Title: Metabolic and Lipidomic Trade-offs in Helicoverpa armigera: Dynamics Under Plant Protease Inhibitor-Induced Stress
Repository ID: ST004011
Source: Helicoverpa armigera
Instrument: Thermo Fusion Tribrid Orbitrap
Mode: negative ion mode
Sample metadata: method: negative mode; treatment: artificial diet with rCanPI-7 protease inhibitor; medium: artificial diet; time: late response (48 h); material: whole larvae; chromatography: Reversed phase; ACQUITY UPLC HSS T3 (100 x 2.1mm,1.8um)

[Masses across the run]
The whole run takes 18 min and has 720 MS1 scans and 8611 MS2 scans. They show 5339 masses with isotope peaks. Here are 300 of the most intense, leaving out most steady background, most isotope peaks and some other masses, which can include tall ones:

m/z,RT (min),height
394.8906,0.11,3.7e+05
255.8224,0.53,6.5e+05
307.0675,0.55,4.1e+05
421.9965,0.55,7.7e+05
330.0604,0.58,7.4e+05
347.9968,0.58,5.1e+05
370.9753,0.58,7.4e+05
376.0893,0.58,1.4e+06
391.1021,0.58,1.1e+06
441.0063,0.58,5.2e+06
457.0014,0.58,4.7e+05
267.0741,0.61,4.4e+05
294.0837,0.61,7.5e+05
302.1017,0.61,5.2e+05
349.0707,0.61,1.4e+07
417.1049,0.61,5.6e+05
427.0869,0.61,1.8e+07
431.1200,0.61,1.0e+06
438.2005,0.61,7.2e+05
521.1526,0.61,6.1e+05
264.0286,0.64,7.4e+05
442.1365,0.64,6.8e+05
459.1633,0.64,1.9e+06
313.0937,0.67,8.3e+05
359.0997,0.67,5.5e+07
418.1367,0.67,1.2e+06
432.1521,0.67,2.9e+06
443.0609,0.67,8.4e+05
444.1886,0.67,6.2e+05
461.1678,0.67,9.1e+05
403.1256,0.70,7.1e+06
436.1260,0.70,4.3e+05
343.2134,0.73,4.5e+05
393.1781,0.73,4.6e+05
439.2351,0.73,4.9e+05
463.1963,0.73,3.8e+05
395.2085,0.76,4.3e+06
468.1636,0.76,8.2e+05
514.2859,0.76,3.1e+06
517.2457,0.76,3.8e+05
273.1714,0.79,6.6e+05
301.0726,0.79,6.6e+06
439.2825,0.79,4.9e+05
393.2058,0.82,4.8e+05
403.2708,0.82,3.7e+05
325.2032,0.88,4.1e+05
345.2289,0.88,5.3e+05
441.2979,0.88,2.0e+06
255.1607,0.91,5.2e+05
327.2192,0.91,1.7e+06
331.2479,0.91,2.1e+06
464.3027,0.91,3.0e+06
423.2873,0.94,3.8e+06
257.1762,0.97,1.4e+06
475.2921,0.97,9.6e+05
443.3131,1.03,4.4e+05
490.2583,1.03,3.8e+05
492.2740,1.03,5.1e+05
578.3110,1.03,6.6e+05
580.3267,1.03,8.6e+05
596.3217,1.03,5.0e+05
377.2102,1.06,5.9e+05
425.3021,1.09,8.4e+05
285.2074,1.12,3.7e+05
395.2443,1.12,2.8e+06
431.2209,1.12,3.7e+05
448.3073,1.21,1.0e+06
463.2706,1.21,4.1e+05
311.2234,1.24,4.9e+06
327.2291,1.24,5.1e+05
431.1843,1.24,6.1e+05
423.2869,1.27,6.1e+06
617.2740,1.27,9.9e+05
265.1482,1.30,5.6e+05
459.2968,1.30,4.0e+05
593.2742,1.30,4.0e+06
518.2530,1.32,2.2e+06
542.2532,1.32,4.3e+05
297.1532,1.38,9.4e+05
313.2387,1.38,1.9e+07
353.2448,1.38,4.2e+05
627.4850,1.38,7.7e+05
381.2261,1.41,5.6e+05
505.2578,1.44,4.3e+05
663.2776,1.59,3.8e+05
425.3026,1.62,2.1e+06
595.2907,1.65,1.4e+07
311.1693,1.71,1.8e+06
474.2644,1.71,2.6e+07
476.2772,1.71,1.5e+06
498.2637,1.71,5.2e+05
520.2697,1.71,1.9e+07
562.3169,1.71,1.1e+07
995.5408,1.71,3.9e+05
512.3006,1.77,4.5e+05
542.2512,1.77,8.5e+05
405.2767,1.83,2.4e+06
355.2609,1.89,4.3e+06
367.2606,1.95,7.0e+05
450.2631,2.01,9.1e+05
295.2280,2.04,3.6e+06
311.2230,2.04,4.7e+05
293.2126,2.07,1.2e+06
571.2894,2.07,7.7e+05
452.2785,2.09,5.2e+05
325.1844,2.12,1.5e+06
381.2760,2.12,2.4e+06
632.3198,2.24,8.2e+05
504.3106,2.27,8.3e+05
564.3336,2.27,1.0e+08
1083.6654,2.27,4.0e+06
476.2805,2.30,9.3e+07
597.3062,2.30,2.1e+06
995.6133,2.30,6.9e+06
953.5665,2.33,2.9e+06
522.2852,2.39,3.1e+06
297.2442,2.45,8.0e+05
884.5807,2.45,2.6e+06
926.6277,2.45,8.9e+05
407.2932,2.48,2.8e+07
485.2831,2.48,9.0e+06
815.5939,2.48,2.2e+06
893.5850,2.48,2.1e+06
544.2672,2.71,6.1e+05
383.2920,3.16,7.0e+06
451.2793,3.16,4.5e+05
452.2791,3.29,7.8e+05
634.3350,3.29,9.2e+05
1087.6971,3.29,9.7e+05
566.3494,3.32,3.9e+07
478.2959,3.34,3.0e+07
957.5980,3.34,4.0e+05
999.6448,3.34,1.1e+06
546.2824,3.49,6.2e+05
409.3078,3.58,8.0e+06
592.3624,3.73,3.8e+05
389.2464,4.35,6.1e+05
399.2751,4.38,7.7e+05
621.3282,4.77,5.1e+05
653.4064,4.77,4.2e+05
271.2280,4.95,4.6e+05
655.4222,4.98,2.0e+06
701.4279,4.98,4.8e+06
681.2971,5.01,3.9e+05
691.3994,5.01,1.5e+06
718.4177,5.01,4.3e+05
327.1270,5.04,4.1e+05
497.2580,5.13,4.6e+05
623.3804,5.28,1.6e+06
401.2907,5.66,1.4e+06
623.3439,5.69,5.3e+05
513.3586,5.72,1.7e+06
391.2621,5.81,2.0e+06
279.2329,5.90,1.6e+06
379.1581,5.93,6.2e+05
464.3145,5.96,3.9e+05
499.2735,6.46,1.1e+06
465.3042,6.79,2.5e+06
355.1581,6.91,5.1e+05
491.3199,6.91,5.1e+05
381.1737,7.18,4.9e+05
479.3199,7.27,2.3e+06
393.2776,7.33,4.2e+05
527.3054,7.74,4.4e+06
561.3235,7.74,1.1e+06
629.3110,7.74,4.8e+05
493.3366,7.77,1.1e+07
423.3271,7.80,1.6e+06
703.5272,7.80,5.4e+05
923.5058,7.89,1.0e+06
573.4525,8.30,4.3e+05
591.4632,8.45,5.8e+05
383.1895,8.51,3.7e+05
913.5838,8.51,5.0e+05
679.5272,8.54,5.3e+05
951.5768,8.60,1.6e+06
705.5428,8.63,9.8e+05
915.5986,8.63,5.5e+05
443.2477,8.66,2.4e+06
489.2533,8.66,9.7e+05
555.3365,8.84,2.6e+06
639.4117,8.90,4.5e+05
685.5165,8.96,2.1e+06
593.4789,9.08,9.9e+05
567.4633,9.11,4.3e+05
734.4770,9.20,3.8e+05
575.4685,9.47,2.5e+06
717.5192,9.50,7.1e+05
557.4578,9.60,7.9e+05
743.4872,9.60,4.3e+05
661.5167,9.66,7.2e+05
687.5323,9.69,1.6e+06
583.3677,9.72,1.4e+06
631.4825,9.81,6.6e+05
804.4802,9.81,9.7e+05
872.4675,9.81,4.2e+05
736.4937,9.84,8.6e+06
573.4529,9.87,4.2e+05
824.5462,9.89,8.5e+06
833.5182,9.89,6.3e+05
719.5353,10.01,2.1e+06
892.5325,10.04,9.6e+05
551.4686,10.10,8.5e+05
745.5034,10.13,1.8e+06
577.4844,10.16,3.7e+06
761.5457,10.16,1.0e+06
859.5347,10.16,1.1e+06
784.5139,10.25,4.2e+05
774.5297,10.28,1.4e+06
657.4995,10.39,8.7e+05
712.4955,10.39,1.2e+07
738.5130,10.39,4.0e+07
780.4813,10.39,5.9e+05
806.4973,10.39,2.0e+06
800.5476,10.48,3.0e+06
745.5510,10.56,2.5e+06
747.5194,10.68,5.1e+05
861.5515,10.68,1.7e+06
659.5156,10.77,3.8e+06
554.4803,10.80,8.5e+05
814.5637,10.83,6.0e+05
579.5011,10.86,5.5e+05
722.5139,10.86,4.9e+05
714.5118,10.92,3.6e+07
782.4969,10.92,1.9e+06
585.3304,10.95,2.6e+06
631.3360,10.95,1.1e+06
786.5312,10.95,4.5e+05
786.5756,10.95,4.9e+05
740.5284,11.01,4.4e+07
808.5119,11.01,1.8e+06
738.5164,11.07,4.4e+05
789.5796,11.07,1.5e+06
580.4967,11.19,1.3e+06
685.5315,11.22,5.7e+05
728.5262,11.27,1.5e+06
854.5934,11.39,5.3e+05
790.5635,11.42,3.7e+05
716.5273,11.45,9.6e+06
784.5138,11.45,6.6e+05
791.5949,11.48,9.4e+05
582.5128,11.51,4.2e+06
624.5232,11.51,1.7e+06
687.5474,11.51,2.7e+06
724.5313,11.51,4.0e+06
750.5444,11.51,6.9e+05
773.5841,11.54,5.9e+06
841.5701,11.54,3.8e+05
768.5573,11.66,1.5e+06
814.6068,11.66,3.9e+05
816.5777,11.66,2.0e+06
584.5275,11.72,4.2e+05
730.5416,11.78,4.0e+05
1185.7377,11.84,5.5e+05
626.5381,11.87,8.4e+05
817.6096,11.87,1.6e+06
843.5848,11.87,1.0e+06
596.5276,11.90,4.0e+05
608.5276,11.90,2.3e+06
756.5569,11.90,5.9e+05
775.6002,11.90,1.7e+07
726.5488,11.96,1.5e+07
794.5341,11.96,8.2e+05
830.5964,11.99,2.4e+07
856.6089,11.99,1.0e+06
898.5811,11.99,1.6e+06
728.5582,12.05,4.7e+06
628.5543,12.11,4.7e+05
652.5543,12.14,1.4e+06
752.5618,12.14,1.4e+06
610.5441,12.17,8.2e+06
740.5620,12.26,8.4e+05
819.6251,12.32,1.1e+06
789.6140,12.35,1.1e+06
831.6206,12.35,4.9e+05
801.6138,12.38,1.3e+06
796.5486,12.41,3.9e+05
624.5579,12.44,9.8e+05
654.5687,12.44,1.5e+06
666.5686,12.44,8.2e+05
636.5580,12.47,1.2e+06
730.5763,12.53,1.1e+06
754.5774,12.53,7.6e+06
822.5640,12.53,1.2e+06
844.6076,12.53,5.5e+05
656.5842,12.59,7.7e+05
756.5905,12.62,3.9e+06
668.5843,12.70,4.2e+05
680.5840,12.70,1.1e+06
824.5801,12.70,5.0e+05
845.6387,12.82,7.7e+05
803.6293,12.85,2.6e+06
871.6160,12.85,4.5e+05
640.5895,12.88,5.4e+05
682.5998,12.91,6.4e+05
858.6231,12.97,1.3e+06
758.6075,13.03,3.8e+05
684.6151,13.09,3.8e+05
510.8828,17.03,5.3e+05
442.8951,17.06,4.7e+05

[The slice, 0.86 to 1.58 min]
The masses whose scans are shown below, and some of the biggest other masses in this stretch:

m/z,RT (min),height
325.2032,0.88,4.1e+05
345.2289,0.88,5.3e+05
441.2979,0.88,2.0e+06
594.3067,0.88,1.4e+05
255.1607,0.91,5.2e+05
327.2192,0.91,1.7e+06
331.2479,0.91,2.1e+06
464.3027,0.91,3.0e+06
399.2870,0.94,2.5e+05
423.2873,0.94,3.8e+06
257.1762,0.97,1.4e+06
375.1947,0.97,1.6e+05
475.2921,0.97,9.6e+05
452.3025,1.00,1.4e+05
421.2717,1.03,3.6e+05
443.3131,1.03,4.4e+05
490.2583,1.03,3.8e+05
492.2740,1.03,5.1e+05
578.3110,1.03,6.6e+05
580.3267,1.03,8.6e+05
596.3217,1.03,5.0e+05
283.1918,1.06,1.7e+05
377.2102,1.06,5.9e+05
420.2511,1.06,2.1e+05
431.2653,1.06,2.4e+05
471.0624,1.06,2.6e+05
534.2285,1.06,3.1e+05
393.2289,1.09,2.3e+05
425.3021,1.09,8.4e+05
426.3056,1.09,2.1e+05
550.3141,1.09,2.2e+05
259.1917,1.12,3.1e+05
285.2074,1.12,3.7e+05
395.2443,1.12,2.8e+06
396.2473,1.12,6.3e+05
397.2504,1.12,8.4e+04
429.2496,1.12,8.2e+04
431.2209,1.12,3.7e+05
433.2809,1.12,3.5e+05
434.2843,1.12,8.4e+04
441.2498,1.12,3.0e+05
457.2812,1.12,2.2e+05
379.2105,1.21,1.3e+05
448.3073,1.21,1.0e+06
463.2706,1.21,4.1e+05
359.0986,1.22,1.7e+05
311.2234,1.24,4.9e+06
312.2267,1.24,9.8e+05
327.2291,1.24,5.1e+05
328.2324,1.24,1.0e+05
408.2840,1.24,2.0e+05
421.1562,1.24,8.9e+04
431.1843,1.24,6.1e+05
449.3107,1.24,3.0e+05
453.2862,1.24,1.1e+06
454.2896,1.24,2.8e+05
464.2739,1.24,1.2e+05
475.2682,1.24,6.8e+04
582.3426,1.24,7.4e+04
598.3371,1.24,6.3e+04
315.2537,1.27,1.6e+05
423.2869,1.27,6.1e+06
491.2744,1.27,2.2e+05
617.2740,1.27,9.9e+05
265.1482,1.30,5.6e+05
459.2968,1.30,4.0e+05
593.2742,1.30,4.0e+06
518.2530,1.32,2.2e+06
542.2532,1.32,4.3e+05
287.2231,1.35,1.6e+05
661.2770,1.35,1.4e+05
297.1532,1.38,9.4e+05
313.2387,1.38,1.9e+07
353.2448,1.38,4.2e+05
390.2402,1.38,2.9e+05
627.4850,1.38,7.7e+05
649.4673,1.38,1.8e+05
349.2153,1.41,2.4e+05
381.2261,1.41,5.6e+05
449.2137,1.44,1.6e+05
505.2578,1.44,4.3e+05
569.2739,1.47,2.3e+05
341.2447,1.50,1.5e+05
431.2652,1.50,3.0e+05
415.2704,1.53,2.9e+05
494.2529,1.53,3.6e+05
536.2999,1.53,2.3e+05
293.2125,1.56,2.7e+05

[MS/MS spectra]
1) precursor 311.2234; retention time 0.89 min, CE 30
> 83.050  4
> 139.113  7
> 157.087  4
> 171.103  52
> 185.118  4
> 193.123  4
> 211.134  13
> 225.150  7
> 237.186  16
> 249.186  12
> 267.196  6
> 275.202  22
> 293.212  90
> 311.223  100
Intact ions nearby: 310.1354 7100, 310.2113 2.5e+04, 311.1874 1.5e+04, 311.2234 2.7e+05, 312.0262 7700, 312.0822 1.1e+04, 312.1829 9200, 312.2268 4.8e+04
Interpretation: The ion is C18H31O4-. May be an in-source fragment. Confidence 1.00.

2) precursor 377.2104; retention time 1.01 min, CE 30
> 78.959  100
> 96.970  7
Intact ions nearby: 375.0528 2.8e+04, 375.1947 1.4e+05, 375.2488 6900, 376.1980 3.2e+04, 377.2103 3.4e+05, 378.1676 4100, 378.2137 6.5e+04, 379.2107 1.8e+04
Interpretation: Ion C18H34O6P-, likely [M-H]- of C18H35O6P; structure open. Confidence 0.98.
Candidates for C18H35O6P [M-H]-, with the chance of each:
  12-phosphonooxy-(9E)-octadecenoate, CCCCCCC(CC=CCCCCCCCC(=O)O)OP(=O)(O)O: 10%
  phosphono (Z,12R)-12-hydroxyoctadec-9-enoate, CCCCCCC(O)CC=CCCCCCCCC(=O)OP(=O)(O)O: 9%
  not listed: 81%

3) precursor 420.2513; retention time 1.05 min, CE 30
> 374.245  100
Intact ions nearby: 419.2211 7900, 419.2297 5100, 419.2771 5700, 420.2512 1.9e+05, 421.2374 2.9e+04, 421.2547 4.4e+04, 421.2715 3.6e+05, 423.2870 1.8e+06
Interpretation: The ion is C22H34N3O5-. Confidence 0.98.

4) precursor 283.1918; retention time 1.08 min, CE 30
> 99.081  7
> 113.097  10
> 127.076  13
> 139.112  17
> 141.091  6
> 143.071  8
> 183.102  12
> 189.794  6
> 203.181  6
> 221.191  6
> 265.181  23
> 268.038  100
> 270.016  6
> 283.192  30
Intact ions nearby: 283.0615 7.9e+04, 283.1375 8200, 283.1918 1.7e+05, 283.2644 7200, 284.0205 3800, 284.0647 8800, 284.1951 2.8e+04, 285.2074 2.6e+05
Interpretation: Mass differences fit H2O to 265.181. The ion is C16H27O4-.

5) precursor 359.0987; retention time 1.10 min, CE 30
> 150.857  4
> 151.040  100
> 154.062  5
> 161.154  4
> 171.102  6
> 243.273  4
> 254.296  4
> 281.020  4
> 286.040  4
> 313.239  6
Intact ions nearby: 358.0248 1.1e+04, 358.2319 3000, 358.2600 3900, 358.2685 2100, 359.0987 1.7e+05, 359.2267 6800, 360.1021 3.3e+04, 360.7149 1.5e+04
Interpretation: The ion is C15H19O10-. A better scan would help confirm this. Confidence 0.91.

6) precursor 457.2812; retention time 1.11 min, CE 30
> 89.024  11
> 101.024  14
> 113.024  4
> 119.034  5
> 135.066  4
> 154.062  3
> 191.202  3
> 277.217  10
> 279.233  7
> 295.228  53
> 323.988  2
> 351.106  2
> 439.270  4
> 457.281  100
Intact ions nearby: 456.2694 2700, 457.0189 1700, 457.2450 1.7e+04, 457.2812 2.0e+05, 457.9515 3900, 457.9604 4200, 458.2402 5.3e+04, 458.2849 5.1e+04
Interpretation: Ion C24H41O8-, likely [M-H]- of C24H42O8; structure open. Confidence 0.96.
Candidates for C24H42O8 [M-H]-, with the chance of each:
  O=C(O)CCCCCCCC=CCC=CCCCCCOC1OC(CO)C(O)C(O)C1O: 19%
  CC(CCCC=CCC=CCCCCCCCC(=O)O)OC1OC(CO)C(O)C(O)C1O (in silico): 4%
  CCCCCC(C=CC=CCCCCCCCC(=O)O)OC1OC(CO)C(O)C(O)C1O (in silico): 3%
  not listed: 74%

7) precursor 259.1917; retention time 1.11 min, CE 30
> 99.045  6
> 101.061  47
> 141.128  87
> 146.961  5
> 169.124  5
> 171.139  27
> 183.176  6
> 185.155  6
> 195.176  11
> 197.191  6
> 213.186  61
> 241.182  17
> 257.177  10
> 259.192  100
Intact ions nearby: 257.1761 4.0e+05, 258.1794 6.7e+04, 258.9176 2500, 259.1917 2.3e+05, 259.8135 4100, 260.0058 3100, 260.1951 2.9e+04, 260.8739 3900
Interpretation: The ion is C14H27O4-. Confidence 1.00. Class: Fatty Acyls.

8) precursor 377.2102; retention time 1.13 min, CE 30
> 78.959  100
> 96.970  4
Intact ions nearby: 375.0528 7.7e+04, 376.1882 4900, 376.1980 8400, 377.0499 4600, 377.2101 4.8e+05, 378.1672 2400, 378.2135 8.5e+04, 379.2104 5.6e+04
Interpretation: Ion C18H34O6P-, likely [M-H]- of C18H35O6P; structure open. Confidence 0.99.
Candidates for C18H35O6P [M-H]-, with the chance of each:
  phosphono (Z,12R)-12-hydroxyoctadec-9-enoate, CCCCCCC(O)CC=CCCCCCCCC(=O)OP(=O)(O)O: 13%
  12-phosphonooxy-(9E)-octadecenoate, CCCCCCC(CC=CCCCCCCCC(=O)O)OP(=O)(O)O: 8%
  phosphono (Z)-octadec-9-eneperoxoate, CCCCCCCCC=CCCCCCCCC(=O)OOP(=O)(O)O: 4%
  O=C(O)CCCCCCCC=CCCCCCCCCOP(=O)(O)O (in silico): 3%
  not listed: 72%

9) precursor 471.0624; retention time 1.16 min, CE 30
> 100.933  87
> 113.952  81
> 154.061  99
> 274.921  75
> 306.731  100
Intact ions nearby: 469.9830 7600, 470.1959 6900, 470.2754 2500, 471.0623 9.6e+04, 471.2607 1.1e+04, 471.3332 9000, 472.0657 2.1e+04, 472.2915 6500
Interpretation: Reads as inorganic or metal-containing ion. Confidence 0.65.

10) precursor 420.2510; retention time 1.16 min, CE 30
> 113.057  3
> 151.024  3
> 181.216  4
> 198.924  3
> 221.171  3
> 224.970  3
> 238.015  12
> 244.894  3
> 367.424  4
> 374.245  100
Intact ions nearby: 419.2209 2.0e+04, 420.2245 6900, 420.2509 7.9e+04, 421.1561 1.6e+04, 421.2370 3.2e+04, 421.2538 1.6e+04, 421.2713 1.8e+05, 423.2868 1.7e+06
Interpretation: Mass differences fit CH2O2 to 374.245. The ion is C22H34N3O5-. A better scan would help confirm this. Confidence 0.96.

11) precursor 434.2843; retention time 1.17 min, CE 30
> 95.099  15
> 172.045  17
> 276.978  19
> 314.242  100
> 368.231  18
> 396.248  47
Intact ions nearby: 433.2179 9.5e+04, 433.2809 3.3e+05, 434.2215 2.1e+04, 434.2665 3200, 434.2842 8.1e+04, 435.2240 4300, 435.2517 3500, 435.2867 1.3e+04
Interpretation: The ion is C22H41O8-. What was isolated is the M+1 isotope of that ion.

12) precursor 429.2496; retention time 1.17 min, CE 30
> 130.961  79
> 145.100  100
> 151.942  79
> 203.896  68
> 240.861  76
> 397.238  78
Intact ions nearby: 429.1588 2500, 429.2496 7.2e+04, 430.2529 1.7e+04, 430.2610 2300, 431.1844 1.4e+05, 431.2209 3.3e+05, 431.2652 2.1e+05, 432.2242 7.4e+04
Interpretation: Ion formula probably C22H37O8-. A better scan would help confirm this. Some main peaks are unassigned, so the spectrum may be mixed.

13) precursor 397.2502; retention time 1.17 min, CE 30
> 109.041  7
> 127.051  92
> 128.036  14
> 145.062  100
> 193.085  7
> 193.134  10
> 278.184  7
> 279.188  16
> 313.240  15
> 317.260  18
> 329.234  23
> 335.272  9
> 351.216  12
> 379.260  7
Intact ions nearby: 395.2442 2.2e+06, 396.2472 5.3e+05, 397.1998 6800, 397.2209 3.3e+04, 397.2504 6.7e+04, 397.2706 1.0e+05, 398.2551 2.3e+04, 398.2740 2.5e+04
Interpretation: Tentative formulas, best first: C24H33N2O3- 0.65. Top candidate: [M-H]- of C24H34N2O3. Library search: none. The spectrum may be mixed.

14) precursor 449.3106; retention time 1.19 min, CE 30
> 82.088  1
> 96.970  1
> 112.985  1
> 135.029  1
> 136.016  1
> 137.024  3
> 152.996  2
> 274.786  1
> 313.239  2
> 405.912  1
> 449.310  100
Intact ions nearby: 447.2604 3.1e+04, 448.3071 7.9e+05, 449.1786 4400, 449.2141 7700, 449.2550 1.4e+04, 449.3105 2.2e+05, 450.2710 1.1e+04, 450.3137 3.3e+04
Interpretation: Ion formula probably C26H42NO5-. What was isolated is the M+1 isotope of that ion. Confidence 0.77.

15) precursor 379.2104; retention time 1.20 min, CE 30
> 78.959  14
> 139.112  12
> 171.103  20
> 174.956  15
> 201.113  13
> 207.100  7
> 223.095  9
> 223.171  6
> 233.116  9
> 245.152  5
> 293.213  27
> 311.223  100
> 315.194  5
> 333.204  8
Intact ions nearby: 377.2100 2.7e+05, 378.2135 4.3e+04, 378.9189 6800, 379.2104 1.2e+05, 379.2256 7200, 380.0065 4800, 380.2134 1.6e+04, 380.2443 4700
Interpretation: The ion is C19H32NaO6-. Another ion of the same compound would help confirm this. Confidence 0.98.

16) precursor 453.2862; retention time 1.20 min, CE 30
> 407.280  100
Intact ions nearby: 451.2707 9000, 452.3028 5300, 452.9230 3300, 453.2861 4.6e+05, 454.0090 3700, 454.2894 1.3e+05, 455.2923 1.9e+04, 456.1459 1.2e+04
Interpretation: Mass differences fit CH2O2 to 407.280. The ion is C25H41O7-. Confidence 0.97. Class: Steroids and steroid derivatives. A better scan would help confirm this.

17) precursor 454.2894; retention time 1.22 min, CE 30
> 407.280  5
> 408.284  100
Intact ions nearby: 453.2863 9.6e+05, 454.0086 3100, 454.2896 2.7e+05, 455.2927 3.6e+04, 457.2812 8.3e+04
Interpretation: Mass differences fit CH2O2 to 408.284. The ion is C25H41O7-. What was isolated is the M+1 isotope of that ion.

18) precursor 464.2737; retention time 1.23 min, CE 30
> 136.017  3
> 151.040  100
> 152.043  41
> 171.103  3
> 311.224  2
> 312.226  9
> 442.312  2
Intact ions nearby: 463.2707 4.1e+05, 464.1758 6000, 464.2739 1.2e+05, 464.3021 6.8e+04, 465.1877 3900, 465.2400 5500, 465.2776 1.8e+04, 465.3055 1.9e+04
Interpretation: Ion C26H39O7-, likely [M-H]- of C26H40O7; structure open. What was isolated is the M+1 isotope of that ion. Confidence 0.78.

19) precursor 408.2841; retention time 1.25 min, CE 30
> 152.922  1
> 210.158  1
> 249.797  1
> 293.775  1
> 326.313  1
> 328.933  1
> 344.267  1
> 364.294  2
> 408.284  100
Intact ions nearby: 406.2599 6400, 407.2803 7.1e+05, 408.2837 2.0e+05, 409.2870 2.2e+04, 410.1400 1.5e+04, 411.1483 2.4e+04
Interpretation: Mass differences fit CO2 to 364.294, CH2O2 + H2O to 344.267. The ion is C24H39O5-. What was isolated is the M+1 isotope of that ion.

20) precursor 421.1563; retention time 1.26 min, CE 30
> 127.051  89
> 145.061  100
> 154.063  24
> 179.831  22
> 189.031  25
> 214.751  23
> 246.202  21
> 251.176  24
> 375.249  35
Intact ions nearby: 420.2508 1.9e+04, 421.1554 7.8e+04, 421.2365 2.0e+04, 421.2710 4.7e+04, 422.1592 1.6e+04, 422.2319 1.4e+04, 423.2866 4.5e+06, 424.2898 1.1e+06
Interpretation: No confident formula. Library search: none.

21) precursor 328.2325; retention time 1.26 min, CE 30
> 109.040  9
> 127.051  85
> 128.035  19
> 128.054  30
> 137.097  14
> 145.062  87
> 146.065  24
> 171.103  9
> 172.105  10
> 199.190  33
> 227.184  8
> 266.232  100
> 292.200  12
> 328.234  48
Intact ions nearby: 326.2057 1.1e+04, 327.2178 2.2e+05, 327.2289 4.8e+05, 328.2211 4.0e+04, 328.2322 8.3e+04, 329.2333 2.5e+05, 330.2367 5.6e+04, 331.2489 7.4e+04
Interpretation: Mass differences fit C5H7NO3 to 199.190. The ion is C17H31N2O4-. What was isolated is the M+1 isotope of that ion.

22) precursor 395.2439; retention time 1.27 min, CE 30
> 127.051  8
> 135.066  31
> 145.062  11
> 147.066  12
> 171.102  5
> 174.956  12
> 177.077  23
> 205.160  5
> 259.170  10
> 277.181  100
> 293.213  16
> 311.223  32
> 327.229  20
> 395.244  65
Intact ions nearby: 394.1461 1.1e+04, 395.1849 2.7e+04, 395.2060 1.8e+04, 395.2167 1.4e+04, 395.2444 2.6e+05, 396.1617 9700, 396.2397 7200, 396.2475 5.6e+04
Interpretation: Tentatively CC(C)(C)c1cc(CCC(=O)OCC(CO)(CO)CO)cc(C(C)(C)C)c1O (C22H36O6, [M-H]-). Confidence 0.64.
Candidates for C22H36O6 [M-H]-, with the chance of each:
  CC(C)(C)c1cc(CCC(=O)OCC(CO)(CO)CO)cc(C(C)(C)C)c1O: 64%
  not listed: 36%

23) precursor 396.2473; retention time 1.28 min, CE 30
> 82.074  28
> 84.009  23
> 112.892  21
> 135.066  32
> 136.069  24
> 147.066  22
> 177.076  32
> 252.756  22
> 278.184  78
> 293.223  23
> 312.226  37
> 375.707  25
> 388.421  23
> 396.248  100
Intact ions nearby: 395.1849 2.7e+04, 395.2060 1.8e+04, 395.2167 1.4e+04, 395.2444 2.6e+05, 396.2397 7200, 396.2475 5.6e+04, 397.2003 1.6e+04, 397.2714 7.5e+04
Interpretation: Ion formula probably C22H35O6-. What was isolated is the M+1 isotope of that ion.

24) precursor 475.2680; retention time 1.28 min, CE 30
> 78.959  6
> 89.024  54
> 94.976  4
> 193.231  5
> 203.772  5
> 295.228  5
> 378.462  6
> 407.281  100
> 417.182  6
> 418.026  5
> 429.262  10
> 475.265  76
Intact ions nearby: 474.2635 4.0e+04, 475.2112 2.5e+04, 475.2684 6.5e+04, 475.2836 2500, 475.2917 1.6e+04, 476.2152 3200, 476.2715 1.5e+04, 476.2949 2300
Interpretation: The ion is C25H40NaO7-. Another ion of the same compound would help confirm this. Confidence 0.97.

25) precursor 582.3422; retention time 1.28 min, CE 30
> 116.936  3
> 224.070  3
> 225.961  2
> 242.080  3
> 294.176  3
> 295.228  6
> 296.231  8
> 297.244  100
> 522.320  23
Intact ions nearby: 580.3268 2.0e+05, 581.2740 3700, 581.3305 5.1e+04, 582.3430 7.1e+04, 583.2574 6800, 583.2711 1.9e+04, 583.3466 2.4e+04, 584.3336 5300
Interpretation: Mass differences fit C2H4O2 to 522.320. Tentatively the lipid LPC 18:1;O (C26H52NO8P, [M+HCOO]-). Confidence 0.66.

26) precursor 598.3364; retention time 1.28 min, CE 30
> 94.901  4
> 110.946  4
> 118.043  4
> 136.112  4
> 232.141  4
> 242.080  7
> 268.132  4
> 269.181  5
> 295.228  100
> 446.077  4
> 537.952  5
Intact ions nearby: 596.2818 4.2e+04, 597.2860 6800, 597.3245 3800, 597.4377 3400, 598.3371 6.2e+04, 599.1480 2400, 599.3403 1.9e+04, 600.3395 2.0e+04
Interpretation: Ion formula probably C27H53NO11P-. Another ion of the same compound would help confirm this. Confidence 0.72.

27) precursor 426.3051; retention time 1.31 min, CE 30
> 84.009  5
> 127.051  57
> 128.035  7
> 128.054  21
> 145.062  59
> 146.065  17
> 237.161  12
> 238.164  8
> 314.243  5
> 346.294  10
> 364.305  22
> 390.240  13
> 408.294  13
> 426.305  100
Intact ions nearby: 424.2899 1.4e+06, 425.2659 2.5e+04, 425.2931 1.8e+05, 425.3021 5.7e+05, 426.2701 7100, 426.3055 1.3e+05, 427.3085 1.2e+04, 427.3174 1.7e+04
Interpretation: Mass differences fit H2O to 408.294. Ion C23H41N2O5-, likely [M-H]- of C23H42N2O5; structure open. Confidence 0.93. Class: Carboxylic acids and derivatives. What was isolated is the M+1 isotope of that ion.

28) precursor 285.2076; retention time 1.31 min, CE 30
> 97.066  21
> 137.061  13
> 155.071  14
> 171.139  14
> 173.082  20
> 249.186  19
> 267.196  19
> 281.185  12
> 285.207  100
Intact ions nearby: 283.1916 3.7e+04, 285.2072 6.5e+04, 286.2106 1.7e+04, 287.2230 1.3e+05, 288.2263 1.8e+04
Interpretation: Mass differences fit H2O to 267.196, 2 H2O to 249.186. Ion C16H29O4-, likely [M-H]- of C16H30O4; structure open. Confidence 0.94. Class: Fatty Acyls.

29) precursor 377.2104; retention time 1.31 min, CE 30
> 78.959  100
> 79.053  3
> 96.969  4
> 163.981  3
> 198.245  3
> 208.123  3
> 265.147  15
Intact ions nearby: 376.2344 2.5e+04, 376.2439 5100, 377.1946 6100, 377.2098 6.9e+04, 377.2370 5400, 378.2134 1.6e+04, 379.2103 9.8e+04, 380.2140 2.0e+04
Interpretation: Ion formula probably C18H34O6P-. Confidence 0.81.

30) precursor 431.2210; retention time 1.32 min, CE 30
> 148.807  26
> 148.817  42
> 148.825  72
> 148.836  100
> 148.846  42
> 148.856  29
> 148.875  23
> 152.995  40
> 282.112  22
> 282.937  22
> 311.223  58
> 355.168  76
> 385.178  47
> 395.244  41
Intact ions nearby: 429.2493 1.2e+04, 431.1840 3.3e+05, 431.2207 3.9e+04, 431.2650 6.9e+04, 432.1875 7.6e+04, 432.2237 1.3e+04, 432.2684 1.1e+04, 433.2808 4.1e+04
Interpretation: Elutes with scan 22, and together they fit one molecule, C22H36O6, as [M-H]- there and [M+Cl]- here. That would make the ion C22H36ClO6-.

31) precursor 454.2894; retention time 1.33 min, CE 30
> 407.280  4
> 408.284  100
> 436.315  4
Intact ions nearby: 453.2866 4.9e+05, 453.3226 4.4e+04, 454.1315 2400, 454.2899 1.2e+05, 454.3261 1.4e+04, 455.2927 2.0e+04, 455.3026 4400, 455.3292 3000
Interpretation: Mass differences fit CH2O2 to 408.284. The ion is C25H41O7-. What was isolated is the M+1 isotope of that ion.

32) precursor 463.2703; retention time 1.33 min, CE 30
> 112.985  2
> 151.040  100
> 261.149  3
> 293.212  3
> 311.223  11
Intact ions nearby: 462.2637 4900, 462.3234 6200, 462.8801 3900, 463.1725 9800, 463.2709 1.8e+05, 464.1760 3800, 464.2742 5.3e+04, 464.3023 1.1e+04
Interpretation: Ion C26H39O7-, likely [M-H]- of C26H40O7; structure open. Confidence 0.85.

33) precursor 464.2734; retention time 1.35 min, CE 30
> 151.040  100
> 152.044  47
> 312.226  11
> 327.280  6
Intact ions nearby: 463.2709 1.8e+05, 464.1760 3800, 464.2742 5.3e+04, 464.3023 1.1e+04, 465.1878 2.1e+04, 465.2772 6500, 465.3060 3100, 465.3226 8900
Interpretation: Ion C26H39O7-, likely [M-H]- of C26H40O7; structure open. What was isolated is the M+1 isotope of that ion. Confidence 0.79.

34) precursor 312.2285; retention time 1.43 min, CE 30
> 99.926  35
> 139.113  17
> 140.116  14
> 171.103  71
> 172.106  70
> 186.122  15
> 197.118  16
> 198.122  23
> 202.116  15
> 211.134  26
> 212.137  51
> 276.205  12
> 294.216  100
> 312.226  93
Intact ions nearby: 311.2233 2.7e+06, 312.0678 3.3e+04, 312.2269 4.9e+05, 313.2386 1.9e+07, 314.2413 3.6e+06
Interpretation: Ion formula probably C18H31O4-. What was isolated is the M+1 isotope of that ion.

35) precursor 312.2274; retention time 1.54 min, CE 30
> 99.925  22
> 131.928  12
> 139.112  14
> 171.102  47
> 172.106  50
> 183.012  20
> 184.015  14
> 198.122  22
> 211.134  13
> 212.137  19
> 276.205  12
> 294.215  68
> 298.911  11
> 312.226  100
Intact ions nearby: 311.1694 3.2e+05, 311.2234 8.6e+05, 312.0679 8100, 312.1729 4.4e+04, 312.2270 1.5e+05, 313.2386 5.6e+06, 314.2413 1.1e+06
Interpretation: Mass differences fit H2O to 294.215, 2 H2O to 276.205. The ion is C18H31O4-. What was isolated is the M+1 isotope of that ion.

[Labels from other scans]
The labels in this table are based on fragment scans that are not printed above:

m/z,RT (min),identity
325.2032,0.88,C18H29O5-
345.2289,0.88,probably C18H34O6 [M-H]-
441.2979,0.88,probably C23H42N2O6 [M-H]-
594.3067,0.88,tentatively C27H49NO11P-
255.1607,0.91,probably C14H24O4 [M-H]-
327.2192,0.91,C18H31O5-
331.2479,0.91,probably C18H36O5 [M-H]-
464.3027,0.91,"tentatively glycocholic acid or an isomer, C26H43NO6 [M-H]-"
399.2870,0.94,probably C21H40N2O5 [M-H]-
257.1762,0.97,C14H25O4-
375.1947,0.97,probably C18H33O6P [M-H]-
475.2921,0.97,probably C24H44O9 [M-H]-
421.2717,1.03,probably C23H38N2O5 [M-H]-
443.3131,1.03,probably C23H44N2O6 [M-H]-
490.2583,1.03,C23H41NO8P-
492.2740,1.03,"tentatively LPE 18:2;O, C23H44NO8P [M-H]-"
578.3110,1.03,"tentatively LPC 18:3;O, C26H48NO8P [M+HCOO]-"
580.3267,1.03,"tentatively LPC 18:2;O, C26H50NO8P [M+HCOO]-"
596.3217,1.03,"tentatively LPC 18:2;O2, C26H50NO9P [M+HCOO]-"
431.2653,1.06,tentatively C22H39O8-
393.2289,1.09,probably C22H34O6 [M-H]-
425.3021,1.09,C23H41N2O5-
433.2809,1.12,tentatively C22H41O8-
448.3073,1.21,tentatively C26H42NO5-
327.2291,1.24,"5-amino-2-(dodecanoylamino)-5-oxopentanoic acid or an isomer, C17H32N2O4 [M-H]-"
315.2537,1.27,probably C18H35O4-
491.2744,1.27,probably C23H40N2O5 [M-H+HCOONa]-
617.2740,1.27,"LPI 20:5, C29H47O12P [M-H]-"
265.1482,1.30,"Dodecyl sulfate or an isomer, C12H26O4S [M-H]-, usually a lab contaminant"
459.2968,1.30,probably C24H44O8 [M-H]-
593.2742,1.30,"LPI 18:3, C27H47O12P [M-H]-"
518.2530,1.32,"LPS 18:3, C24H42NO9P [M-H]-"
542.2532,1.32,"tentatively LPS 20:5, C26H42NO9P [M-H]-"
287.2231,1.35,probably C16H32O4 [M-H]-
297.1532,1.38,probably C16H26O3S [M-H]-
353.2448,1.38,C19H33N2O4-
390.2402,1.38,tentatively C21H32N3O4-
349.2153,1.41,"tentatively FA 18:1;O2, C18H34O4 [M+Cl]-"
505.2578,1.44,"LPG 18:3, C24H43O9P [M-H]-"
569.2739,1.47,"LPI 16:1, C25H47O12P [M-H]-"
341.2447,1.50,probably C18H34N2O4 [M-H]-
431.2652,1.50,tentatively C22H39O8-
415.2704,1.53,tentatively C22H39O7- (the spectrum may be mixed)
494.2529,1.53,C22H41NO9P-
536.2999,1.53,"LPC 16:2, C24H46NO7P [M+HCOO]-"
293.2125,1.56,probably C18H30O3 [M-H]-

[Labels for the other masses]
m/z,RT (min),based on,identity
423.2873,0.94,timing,probably [M-H-H2O]- of the molecule that gives 441.2979 (C23H42N2O6)
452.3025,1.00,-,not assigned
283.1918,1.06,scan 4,probably C16H27O4-
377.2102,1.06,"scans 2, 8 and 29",probably C18H35O6P [M-H]-
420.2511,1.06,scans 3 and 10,C22H34N3O5-
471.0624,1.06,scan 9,probably an inorganic or metal-containing ion
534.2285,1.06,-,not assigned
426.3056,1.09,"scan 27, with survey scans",probably an isotope peak of 425.3021
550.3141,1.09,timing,probably [M-H]- of the molecule that gives 596.3217 (tentatively LPC 18:2;O2)
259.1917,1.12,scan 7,C14H27O4-
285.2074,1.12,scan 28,probably C16H30O4 [M-H]-
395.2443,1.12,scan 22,"tentatively CC(C)(C)c1cc(CCC(=O)OCC(CO)(CO)CO)cc(C(C)(C)C)c1O, C22H36O6 [M-H]-, usually a lab contaminant"
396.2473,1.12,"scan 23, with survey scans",probably an isotope peak of 395.2443
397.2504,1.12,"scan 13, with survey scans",probably an isotope peak of 395.2443
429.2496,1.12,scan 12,tentatively C22H37O8- (the spectrum may be mixed)
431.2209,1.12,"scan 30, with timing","probably [M+Cl]- of the molecule that gives 395.2443 (C22H36O6), usually a lab contaminant"
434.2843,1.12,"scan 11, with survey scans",probably an isotope peak of 433.2809
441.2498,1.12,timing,"probably [M+HCOO]- of the molecule that gives 395.2443 (C22H36O6), usually a lab contaminant"
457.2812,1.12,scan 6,probably C24H42O8 [M-H]-
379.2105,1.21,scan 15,probably C19H32NaO6-
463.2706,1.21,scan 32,probably C26H40O7 [M-H]-
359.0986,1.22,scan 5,probably C15H19O10-
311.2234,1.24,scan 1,C18H31O4-
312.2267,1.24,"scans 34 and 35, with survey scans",probably an isotope peak of 311.2234
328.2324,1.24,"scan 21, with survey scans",probably an isotope peak of 327.2291
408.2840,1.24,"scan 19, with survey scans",probably an isotope peak of 407.2806
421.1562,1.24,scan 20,not assigned
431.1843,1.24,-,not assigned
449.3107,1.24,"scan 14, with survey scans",probably an isotope peak of 448.3073
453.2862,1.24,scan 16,probably C25H41O7-
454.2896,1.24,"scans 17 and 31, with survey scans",probably an isotope peak of 453.2862
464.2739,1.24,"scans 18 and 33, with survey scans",probably an isotope peak of 463.2706
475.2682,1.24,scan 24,probably C25H40NaO7-
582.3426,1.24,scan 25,"tentatively LPC 18:1;O, C26H52NO8P [M+HCOO]-"
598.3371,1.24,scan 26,tentatively C27H53NO11P-
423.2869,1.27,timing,probably [M-H]- of the molecule that gives 491.2744 (C23H40N2O5)
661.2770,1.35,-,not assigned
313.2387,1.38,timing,probably [M-H]- of the molecule that gives 349.2153 (tentatively FA 18:1;O2)
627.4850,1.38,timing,probably [2M-H]- of the molecule that gives 349.2153 (tentatively FA 18:1;O2)
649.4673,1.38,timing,probably [2M+Na-2H]- of the molecule that gives 349.2153 (tentatively FA 18:1;O2)
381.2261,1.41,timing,probably [M-H+HCOONa]- of the molecule that gives 349.2153 (tentatively FA 18:1;O2)
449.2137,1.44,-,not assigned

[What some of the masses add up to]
- At 0.88 min, 2 masses probably come from one molecule, C23H42N2O6: 441.2979 [M-H]- and 423.2873 [M-H-H2O]-.
- At 1.03 min, 2 masses probably come from one molecule, tentatively LPC 18:2;O2 (C26H50NO9P): 596.3217 [M+HCOO]- and 550.3141 [M-H]-.
- At 1.12 min, 3 masses probably come from one molecule, tentatively CC(C)(C)c1cc(CCC(=O)OCC(CO)(CO)CO)cc(C(C)(C)C)c1O (C22H36O6), usually a lab contaminant: 395.2443 [M-H]-, 441.2498 [M+HCOO]- and 431.2209 [M+Cl]-.
- At 1.27 min, 2 masses probably come from one molecule, C23H40N2O5: 491.2744 [M-H+HCOONa]- and 423.2869 [M-H]-.
- At 1.41 min, 5 masses probably come from one molecule, tentatively FA 18:1;O2 (C18H34O4): 349.2153 [M+Cl]-, 313.2387 [M-H]-, 381.2261 [M-H+HCOONa]-, 627.4850 [2M-H]- and 649.4673 [2M+Na-2H]-.